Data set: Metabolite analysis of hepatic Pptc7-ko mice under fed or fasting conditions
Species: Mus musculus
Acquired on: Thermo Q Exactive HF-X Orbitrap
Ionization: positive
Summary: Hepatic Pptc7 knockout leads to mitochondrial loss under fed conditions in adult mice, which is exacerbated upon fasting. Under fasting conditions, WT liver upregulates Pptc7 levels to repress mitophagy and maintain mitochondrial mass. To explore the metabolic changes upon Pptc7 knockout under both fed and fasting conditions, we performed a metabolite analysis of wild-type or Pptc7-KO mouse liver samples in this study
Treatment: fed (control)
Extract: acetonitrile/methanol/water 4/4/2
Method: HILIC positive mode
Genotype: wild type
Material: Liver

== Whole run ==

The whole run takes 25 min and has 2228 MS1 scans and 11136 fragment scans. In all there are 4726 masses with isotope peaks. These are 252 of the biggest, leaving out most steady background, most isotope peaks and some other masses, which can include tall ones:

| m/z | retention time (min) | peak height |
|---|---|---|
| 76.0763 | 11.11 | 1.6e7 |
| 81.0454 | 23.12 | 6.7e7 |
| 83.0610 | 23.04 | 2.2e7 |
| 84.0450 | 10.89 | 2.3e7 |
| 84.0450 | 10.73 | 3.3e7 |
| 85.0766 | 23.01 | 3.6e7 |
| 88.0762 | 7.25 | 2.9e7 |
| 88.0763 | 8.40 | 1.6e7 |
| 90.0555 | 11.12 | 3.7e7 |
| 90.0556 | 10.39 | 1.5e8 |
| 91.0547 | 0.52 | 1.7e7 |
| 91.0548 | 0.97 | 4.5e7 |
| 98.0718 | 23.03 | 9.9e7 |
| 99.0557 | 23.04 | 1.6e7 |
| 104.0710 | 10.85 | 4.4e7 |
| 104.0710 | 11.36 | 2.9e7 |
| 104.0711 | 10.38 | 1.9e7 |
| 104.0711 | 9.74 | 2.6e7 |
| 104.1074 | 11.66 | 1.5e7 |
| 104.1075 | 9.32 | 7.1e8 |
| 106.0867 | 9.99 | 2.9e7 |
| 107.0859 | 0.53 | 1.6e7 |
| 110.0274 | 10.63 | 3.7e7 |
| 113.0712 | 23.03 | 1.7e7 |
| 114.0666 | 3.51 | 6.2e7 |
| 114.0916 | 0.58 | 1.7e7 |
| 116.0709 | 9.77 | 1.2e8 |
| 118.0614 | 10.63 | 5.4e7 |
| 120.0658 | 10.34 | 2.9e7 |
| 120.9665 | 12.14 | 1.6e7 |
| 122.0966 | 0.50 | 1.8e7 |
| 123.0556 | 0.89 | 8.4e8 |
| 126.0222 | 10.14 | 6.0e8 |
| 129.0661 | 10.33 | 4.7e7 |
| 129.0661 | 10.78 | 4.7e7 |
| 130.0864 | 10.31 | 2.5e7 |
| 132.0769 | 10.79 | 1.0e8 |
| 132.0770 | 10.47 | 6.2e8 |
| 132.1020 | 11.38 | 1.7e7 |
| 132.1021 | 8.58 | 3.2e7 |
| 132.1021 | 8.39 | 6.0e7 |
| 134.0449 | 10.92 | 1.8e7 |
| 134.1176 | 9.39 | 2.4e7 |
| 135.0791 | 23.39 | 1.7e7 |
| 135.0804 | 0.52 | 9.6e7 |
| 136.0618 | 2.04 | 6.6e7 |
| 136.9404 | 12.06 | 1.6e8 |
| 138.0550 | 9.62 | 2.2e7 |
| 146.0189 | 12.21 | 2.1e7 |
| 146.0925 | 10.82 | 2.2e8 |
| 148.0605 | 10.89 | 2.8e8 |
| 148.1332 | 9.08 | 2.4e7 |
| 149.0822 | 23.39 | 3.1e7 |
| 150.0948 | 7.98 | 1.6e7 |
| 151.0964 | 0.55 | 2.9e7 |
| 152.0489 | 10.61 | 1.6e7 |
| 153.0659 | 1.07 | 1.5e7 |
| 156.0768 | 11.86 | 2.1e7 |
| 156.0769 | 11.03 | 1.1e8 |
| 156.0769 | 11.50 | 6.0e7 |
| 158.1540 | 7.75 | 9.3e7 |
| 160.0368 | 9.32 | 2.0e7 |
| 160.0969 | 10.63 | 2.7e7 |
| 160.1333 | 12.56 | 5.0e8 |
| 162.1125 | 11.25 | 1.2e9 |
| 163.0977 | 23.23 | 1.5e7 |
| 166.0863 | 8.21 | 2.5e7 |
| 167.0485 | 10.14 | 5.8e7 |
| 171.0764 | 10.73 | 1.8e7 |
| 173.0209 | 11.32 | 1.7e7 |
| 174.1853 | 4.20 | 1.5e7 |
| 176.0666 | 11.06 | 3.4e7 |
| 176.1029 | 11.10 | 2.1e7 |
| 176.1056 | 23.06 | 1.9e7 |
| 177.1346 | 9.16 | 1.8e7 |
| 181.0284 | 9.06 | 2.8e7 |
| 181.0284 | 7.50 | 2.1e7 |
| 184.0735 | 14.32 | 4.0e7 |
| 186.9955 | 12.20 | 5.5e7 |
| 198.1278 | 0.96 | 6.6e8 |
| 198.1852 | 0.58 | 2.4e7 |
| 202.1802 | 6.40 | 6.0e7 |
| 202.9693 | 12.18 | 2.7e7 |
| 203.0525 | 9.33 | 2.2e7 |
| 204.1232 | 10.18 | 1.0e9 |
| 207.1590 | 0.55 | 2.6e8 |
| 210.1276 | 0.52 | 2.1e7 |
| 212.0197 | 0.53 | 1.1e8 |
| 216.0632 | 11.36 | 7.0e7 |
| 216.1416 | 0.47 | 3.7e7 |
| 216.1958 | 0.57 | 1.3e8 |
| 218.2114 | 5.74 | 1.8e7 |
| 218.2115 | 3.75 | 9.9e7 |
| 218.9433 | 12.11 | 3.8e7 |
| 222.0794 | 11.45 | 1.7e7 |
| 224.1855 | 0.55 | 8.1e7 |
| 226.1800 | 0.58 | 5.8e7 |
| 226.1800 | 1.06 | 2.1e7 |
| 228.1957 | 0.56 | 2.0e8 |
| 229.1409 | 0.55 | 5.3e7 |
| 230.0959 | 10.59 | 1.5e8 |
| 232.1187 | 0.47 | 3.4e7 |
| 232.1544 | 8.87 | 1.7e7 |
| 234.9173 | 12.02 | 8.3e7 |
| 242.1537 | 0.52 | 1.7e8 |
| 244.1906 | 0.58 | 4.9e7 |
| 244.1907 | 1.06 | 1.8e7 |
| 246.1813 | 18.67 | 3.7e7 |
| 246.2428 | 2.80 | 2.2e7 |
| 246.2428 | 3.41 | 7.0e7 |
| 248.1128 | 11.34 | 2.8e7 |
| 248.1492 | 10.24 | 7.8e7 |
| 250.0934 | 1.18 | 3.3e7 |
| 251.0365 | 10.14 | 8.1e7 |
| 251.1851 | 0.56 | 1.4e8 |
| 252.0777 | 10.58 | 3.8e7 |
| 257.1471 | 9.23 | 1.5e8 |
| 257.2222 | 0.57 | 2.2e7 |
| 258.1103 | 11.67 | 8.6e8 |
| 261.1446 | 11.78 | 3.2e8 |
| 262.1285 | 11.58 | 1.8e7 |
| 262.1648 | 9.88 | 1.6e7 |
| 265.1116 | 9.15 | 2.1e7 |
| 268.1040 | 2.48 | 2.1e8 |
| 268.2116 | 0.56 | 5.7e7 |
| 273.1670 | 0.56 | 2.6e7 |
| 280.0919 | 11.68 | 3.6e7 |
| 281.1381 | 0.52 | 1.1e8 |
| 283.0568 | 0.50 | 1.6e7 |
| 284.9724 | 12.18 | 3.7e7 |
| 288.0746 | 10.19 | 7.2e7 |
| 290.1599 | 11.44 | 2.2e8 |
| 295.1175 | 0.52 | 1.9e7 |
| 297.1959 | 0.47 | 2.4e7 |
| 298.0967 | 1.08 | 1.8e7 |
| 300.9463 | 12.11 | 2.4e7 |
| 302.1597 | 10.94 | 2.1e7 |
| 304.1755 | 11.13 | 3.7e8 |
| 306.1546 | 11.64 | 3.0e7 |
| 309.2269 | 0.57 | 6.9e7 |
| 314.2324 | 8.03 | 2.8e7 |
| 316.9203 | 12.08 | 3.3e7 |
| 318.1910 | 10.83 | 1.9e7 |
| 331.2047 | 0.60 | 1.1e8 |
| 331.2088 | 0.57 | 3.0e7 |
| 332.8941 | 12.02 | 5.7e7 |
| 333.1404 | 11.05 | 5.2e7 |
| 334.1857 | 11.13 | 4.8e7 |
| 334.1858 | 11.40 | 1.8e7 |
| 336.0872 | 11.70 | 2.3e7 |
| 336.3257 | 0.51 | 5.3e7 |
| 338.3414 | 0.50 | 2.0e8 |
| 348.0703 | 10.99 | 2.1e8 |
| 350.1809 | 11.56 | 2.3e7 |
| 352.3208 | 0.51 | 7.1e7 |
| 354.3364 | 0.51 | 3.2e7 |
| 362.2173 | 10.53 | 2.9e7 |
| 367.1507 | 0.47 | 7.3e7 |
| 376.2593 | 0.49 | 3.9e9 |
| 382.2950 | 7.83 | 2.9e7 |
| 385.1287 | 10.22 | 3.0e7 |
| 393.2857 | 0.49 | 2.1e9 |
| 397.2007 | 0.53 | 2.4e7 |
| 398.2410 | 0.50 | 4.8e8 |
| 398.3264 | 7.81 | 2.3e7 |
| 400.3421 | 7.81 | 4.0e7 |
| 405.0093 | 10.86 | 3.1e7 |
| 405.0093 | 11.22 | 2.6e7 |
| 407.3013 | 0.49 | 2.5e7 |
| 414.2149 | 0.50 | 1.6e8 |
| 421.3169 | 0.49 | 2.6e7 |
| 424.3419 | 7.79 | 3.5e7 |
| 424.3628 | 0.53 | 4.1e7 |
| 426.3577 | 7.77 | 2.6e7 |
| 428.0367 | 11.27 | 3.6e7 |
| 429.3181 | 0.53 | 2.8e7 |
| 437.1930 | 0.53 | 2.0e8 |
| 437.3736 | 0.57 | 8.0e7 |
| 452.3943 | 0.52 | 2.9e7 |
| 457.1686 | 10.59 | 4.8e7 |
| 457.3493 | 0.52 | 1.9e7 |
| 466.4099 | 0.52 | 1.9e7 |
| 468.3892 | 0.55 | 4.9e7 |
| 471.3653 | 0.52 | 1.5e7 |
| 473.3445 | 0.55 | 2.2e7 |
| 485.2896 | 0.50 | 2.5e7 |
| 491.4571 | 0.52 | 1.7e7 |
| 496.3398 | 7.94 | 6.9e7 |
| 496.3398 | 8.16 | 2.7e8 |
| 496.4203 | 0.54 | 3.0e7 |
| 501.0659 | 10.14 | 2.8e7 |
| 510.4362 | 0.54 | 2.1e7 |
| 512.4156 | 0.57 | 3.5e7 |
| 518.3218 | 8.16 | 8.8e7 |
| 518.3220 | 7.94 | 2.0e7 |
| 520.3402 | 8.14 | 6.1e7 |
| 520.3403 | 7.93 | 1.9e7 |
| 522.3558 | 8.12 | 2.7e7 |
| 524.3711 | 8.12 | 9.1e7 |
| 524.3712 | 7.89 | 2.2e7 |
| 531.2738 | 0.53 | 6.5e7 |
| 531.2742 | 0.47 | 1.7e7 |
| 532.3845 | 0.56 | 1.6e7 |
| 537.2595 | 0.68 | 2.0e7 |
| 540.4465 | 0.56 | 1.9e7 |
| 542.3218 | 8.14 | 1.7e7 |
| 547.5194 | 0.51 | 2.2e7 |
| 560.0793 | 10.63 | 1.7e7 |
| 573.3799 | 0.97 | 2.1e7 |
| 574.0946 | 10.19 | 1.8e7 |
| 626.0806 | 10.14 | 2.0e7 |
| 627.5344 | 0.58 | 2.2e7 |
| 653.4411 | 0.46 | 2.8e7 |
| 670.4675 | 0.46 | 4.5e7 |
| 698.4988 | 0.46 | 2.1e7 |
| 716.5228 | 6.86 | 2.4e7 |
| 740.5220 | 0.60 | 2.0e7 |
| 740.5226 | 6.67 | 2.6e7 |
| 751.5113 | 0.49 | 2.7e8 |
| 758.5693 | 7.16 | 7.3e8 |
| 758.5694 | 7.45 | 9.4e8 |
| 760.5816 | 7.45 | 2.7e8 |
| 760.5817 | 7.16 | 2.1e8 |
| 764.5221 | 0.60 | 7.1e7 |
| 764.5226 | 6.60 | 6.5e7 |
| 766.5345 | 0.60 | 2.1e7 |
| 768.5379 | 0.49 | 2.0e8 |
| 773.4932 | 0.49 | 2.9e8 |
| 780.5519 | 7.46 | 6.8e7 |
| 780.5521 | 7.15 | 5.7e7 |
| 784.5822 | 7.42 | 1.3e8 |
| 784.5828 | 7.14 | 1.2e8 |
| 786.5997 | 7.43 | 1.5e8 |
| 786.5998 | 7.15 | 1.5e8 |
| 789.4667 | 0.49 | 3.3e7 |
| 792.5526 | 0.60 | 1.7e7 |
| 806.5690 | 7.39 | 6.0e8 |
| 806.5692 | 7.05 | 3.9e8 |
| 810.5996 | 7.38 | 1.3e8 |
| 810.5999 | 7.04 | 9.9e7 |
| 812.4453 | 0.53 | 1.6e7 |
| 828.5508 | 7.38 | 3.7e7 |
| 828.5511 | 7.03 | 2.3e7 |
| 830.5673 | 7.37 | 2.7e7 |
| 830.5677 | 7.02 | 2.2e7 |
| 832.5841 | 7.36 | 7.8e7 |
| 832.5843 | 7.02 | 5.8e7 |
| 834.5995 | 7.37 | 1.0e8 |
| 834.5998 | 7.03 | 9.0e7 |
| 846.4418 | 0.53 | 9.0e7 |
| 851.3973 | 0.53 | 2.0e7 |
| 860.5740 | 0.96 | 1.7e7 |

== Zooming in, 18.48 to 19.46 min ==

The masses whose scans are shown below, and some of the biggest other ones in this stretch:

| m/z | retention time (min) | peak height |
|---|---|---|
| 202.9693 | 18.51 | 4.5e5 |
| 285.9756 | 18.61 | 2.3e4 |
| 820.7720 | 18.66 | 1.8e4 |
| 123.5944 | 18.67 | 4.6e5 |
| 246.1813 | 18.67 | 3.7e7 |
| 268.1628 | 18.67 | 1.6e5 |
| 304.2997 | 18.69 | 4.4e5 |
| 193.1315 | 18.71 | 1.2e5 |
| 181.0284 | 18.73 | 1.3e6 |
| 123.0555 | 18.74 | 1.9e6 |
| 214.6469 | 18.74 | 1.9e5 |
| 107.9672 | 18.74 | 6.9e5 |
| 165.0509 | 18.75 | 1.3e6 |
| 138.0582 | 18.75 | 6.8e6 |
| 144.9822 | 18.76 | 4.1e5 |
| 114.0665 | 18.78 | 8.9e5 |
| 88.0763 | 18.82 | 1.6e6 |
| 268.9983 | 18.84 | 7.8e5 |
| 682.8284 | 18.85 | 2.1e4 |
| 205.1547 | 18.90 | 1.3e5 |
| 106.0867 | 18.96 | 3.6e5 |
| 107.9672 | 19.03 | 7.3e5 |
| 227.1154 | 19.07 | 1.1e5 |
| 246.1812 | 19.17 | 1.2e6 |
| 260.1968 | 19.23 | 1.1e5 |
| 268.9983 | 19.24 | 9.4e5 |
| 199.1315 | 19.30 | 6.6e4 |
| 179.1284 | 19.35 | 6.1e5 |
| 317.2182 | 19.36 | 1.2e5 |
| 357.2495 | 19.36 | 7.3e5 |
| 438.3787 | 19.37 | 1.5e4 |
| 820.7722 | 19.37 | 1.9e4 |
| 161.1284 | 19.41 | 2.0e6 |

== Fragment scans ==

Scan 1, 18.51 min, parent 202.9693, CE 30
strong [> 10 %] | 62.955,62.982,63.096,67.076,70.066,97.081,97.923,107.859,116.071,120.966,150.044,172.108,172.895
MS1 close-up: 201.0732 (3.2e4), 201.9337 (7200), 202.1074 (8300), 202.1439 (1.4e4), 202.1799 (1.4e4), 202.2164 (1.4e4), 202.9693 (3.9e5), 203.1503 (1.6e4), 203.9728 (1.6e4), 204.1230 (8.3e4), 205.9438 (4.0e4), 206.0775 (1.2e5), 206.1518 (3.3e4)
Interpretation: Probably not a sample metabolite as such: salt cluster ion, C2H6O6PNa2+. This scan alone may not settle the call.

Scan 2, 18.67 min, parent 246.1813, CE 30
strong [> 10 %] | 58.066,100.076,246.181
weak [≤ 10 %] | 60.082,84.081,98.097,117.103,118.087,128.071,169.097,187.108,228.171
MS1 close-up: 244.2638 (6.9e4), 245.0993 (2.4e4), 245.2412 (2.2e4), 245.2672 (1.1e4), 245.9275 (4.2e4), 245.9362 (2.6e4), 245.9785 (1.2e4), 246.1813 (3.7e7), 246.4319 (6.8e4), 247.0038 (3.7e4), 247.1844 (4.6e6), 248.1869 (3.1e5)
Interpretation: C11H24N3O3+; most likely C11H24N3O3 as [M]+. No structure assigned. Class: Carboxylic acids and derivatives.
Fragment ions: 246.181 = C11H24N3O3+ precursor | 169.097 = C8H13N2O2+ | 118.087 = C5H12NO2+ | 117.103 = C5H13N2O+ | 100.076 = C5H10NO+ | 60.082 = C3H10N+ | 58.066 = C3H8N+
Possible structures for C11H24N3O3 [M]+ (probability): C[N+](C)(C)CC(=O)NCCCCC(N)C(=O)O, p=0.22 | C[N+](C)(C)CC(=O)NC(CCCCN)C(=O)O (in silico), p=0.12 | not listed, p=0.66

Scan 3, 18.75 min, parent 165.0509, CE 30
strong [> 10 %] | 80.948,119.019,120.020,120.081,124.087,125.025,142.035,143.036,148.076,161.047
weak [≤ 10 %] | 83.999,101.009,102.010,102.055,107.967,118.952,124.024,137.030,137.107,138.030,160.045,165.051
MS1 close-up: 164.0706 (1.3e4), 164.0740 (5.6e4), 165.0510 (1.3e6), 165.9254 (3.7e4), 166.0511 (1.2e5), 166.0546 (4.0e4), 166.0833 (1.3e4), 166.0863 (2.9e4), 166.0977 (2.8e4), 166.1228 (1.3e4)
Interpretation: Probably not a sample metabolite as such: magnesium adduct ion, MgC6H9N2O2+. This scan alone may not settle the call.

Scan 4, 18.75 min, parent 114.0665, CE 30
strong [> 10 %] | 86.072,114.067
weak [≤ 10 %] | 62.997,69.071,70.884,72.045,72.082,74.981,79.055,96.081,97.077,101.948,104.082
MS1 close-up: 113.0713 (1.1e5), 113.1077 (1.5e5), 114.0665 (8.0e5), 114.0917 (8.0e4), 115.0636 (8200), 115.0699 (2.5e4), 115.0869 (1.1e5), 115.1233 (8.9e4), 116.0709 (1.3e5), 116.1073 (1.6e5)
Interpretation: Tentatively Creatinine, CN1CC(=O)NC1=N or a related isomer (C4H7N3O, [M+H]+). Class: Carboxylic acids and derivatives.
Fragment ions: 114.067 = C4H8N3O+ precursor | 86.072 = C3H8N3+ | 72.045 = C3H6NO+
Possible structures (probability): Creatinine, CN1CC(=O)NC1=N as [M+H]+, p=0.38 | Creatine, CN(CC(=O)O)C(=N)N as [M+H-H2O]+, p=0.07 | not listed, p=0.55

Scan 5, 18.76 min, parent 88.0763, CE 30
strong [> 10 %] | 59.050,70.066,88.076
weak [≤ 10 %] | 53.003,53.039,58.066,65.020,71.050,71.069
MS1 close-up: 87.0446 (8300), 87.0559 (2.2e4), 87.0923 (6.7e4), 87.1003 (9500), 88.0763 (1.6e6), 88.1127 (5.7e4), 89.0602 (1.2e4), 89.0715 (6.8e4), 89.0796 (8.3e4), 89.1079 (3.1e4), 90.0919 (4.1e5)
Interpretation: C4H10NO+; most likely C4H9NO as [M+H]+. No structure assigned.
Fragment ions: 88.076 = C4H10NO+ precursor | 71.050 = C4H7O+ | 70.066 = C4H8N+ | 59.050 = C3H7O+ | 53.039 = C4H5+
Possible structures for C4H9NO [M+H]+ (probability): 3-aminobut-3-en-2-ol, C=C(N)C(C)O, p=0.12 | 1-aminobut-3-en-1-ol, C=CCC(N)O, p=0.04 | 2-methylazetidin-2-ol, CC1(O)CCN1, p=0.04 | not listed, p=0.80

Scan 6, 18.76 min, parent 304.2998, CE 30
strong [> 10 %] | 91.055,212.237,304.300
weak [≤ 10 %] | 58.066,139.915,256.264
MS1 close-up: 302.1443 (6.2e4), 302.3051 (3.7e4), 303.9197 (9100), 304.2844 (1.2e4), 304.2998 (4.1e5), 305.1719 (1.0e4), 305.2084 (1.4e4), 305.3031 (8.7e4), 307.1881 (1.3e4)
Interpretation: Tentatively Benzododecinium, CCCCCCCCCCCC[N+](C)(C)Cc1ccccc1 or a related isomer (C21H38N, [M]+). Class: Benzene and substituted derivatives.
Fragment ions: 304.300 = C21H38N+ precursor | 212.237 = C14H30N+ | 91.055 = C7H7+ | 58.066 = C3H8N+

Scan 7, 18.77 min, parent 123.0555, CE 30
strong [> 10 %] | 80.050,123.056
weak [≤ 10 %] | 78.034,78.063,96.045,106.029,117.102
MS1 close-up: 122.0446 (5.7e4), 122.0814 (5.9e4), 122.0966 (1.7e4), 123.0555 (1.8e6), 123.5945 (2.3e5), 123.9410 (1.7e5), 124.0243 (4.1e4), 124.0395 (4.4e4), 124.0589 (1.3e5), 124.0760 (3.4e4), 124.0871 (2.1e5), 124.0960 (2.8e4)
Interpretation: Tentatively Nicotinamide, NC(=O)c1cccnc1 (C6H6N2O, [M+H]+). Class: Pyridines and derivatives.
Fragment ions: 123.056 = C6H7N2O+ precursor | 106.029 = C6H4NO+ | 96.045 = C5H6NO+ | 80.050 = C5H6N+ | 78.034 = C5H4N+
Possible structures for C6H6N2O [M+H]+ (probability): Nicotinamide, NC(=O)c1cccnc1, p=0.64 | not listed, p=0.36

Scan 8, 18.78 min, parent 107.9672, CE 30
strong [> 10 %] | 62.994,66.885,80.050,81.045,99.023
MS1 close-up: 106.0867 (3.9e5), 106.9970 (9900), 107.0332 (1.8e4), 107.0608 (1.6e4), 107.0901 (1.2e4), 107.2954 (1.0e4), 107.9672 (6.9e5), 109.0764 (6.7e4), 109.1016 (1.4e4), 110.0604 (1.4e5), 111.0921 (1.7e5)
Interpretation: Formula: undetermined. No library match.

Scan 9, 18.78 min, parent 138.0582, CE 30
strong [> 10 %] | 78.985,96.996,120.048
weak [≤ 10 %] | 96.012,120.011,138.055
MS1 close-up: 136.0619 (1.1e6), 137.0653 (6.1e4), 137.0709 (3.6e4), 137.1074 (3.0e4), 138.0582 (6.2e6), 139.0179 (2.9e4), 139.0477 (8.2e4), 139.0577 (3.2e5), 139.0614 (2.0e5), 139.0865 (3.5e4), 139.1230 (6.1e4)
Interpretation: Losses from the precursor: H2O to 120.048, C3H9N to 78.985. Formula: undetermined. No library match.

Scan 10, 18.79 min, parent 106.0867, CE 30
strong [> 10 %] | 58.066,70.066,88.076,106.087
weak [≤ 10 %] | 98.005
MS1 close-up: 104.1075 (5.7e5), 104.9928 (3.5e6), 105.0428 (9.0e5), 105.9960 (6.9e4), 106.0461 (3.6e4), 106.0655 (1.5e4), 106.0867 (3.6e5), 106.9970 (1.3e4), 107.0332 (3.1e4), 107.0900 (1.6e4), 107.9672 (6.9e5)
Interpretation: [M+H]+ of C4H11NO2, probably Diethanolamine, OCCNCCO. Class: Organonitrogen compounds.
Fragment ions: 106.087 = C4H12NO2+ precursor | 88.076 = C4H10NO+ | 70.066 = C4H8N+ | 58.066 = C3H8N+
Possible structures for C4H11NO2 [M+H]+ (probability): Diethanolamine, OCCNCCO, p=0.72 | not listed, p=0.28

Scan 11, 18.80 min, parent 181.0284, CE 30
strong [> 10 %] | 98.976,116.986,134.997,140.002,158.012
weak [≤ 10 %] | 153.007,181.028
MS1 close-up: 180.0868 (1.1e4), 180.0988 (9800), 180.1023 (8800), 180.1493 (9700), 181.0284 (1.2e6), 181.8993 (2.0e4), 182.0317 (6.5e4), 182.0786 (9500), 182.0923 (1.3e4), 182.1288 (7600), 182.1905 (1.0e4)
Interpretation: Probably not a sample metabolite as such: calcium adduct ion, CaC6H9N2O2+.

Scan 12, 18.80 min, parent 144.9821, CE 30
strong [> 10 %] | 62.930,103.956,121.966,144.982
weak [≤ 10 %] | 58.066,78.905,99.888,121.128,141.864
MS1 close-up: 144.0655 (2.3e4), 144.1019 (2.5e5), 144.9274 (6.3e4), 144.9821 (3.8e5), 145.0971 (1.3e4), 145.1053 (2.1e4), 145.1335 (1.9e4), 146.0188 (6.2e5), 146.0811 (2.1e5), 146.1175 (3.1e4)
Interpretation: Likely inorganic or metal-containing ion. This scan alone may not settle the call.

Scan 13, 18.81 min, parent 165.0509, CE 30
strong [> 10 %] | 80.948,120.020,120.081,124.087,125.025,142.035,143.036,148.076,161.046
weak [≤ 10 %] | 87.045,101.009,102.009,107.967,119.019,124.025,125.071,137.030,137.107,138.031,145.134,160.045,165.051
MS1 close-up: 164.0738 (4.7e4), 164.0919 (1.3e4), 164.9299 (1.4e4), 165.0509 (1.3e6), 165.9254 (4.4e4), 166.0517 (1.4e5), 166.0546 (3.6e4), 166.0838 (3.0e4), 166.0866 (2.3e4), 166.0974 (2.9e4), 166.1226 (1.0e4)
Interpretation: Probably not a sample metabolite as such: magnesium adduct ion, MgC6H9N2O2+. This scan alone may not settle the call.

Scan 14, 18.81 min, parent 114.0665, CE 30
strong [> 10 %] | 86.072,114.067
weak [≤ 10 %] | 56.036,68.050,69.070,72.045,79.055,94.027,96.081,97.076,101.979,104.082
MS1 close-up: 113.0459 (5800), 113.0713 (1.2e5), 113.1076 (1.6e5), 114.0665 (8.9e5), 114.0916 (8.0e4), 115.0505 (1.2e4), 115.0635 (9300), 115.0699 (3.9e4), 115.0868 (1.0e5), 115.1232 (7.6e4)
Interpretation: Tentatively Creatinine, CN1CC(=O)NC1=N or a related isomer (C4H7N3O, [M+H]+). Class: Carboxylic acids and derivatives.
Fragment ions: 114.067 = C4H8N3O+ precursor | 86.072 = C3H8N3+ | 72.045 = C3H6NO+
Possible structures (probability): Creatinine, CN1CC(=O)NC1=N as [M+H]+, p=0.38 | Creatine, CN(CC(=O)O)C(=N)N as [M+H-H2O]+, p=0.07 | not listed, p=0.55

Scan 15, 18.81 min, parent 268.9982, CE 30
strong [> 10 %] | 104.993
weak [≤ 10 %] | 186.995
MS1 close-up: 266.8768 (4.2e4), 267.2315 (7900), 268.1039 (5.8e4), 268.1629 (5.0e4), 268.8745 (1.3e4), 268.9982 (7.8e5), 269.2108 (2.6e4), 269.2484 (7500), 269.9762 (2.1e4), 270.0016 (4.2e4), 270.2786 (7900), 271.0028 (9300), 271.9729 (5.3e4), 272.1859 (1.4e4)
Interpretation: Probably not a sample metabolite as such: salt cluster ion, C6H9O6Na4+.

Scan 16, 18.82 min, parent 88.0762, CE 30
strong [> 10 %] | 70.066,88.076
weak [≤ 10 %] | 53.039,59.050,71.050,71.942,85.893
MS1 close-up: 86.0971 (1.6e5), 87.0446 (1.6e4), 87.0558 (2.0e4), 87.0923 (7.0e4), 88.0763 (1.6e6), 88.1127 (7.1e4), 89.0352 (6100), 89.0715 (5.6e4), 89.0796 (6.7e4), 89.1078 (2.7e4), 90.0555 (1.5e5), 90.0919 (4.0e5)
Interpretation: C4H10NO+; most likely C4H9NO as [M+H]+. No structure assigned.
Fragment ions: 88.076 = C4H10NO+ precursor | 71.050 = C4H7O+ | 70.066 = C4H8N+ | 59.050 = C3H7O+ | 53.039 = C4H5+
Possible structures for C4H9NO [M+H]+ (probability): 3-aminobut-3-en-2-ol, C=C(N)C(C)O, p=0.12 | 1-aminobut-3-en-1-ol, C=CCC(N)O, p=0.04 | 2-methylazetidin-2-ol, CC1(O)CCN1, p=0.04 | not listed, p=0.80

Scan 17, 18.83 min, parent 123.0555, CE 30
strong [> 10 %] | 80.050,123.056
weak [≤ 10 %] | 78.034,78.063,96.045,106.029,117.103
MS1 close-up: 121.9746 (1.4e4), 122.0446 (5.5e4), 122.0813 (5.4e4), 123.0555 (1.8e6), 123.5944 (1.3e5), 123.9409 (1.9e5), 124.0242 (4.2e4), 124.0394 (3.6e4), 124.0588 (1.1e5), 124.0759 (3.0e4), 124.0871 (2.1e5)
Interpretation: Tentatively Nicotinamide, NC(=O)c1cccnc1 (C6H6N2O, [M+H]+). Class: Pyridines and derivatives.
Fragment ions: 123.056 = C6H7N2O+ precursor | 106.029 = C6H4NO+ | 96.045 = C5H6NO+ | 80.050 = C5H6N+ | 78.034 = C5H4N+
Possible structures for C6H6N2O [M+H]+ (probability): Nicotinamide, NC(=O)c1cccnc1, p=0.64 | not listed, p=0.36

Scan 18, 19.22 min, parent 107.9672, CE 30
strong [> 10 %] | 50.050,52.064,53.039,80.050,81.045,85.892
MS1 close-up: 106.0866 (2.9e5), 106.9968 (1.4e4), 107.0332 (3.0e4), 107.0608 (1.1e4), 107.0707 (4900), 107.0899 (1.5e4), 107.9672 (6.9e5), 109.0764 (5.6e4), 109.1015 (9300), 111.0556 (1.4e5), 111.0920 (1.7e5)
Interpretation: Formula: undetermined. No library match.

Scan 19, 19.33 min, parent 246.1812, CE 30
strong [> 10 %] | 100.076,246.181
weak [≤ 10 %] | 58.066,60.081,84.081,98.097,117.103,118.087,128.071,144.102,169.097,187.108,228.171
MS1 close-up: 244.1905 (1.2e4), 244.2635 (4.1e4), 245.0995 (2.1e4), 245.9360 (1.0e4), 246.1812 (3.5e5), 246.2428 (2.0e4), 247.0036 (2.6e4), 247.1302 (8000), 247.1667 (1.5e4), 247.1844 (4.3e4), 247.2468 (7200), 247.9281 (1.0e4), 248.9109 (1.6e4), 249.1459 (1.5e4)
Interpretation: C11H24N3O3+; most likely C11H24N3O3 as [M]+. No structure assigned. Class: Carboxylic acids and derivatives.
Fragment ions: 246.181 = C11H24N3O3+ precursor | 228.171 = C11H22N3O2+ | 169.097 = C8H13N2O2+ | 118.087 = C5H12NO2+ | 117.103 = C5H13N2O+ | 100.076 = C5H10NO+ | 58.066 = C3H8N+
Possible structures for C11H24N3O3 [M]+ (probability): C[N+](C)(C)CC(=O)NCCCCC(N)C(=O)O, p=0.22 | C[N+](C)(C)CC(=O)NC(CCCCN)C(=O)O (in silico), p=0.12 | not listed, p=0.66

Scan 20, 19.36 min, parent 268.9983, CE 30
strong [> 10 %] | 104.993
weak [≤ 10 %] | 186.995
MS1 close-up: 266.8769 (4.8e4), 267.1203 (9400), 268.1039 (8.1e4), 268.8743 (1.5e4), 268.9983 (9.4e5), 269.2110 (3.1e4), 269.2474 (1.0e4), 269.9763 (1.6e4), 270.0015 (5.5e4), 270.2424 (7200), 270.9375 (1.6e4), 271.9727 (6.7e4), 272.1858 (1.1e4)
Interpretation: Probably not a sample metabolite as such: salt cluster ion, C6H9O6Na4+.

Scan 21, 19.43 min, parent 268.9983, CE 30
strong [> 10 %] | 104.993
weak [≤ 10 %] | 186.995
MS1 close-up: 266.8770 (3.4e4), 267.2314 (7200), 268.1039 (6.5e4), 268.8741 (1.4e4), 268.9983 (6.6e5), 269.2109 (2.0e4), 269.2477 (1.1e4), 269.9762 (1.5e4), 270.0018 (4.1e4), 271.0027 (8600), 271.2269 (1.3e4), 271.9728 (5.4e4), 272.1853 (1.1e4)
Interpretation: Probably not a sample metabolite as such: salt cluster ion, C6H9O6Na4+.

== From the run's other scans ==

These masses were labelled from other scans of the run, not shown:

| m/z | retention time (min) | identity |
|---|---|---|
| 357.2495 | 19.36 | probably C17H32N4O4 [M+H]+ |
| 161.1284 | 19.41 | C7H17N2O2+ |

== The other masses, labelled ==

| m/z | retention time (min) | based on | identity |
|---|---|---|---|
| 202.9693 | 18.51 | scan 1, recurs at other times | probably a salt cluster ion (perhaps background, or a peak's tail) |
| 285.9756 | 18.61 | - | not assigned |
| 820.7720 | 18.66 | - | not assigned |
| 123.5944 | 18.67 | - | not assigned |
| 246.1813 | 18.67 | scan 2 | probably C11H24N3O3 [M]+ |
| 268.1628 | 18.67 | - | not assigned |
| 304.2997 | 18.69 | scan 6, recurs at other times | tentatively Benzododecinium or an isomer, C21H38N [M]+, usually a lab contaminant (perhaps background, or a peak's tail) |
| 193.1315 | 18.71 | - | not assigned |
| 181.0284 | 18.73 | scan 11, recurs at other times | probably a calcium adduct ion (perhaps background, or a peak's tail) |
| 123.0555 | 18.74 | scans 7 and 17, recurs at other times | tentatively Nicotinamide, C6H6N2O [M+H]+ (perhaps background, or a peak's tail) |
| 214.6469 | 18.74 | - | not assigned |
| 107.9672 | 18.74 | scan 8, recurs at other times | not assigned (perhaps background, or a peak's tail) |
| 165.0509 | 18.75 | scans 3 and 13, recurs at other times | probably a magnesium adduct ion (perhaps background, or a peak's tail) |
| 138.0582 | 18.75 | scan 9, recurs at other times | not assigned (perhaps background, or a peak's tail) |
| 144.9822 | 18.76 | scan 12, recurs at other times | probably an inorganic or metal-containing ion (perhaps background, or a peak's tail) |
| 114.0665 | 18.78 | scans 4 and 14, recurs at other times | tentatively Creatinine or an isomer, C4H7N3O [M+H]+ (perhaps background, or a peak's tail) |
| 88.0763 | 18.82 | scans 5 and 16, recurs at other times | probably C4H9NO [M+H]+ (perhaps background, or a peak's tail) |
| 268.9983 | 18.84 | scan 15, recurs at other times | probably a salt cluster ion (perhaps background, or a peak's tail) |
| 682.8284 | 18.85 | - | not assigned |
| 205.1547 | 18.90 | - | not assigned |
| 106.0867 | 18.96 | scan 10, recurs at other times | likely Diethanolamine, C4H11NO2 [M+H]+, usually a lab contaminant (perhaps background, or a peak's tail) |
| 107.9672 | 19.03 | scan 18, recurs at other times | not assigned (perhaps background, or a peak's tail) |
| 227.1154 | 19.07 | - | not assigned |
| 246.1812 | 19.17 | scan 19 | probably C11H24N3O3 [M]+ |
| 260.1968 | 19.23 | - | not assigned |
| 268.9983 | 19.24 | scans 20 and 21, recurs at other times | probably a salt cluster ion (perhaps background, or a peak's tail) |
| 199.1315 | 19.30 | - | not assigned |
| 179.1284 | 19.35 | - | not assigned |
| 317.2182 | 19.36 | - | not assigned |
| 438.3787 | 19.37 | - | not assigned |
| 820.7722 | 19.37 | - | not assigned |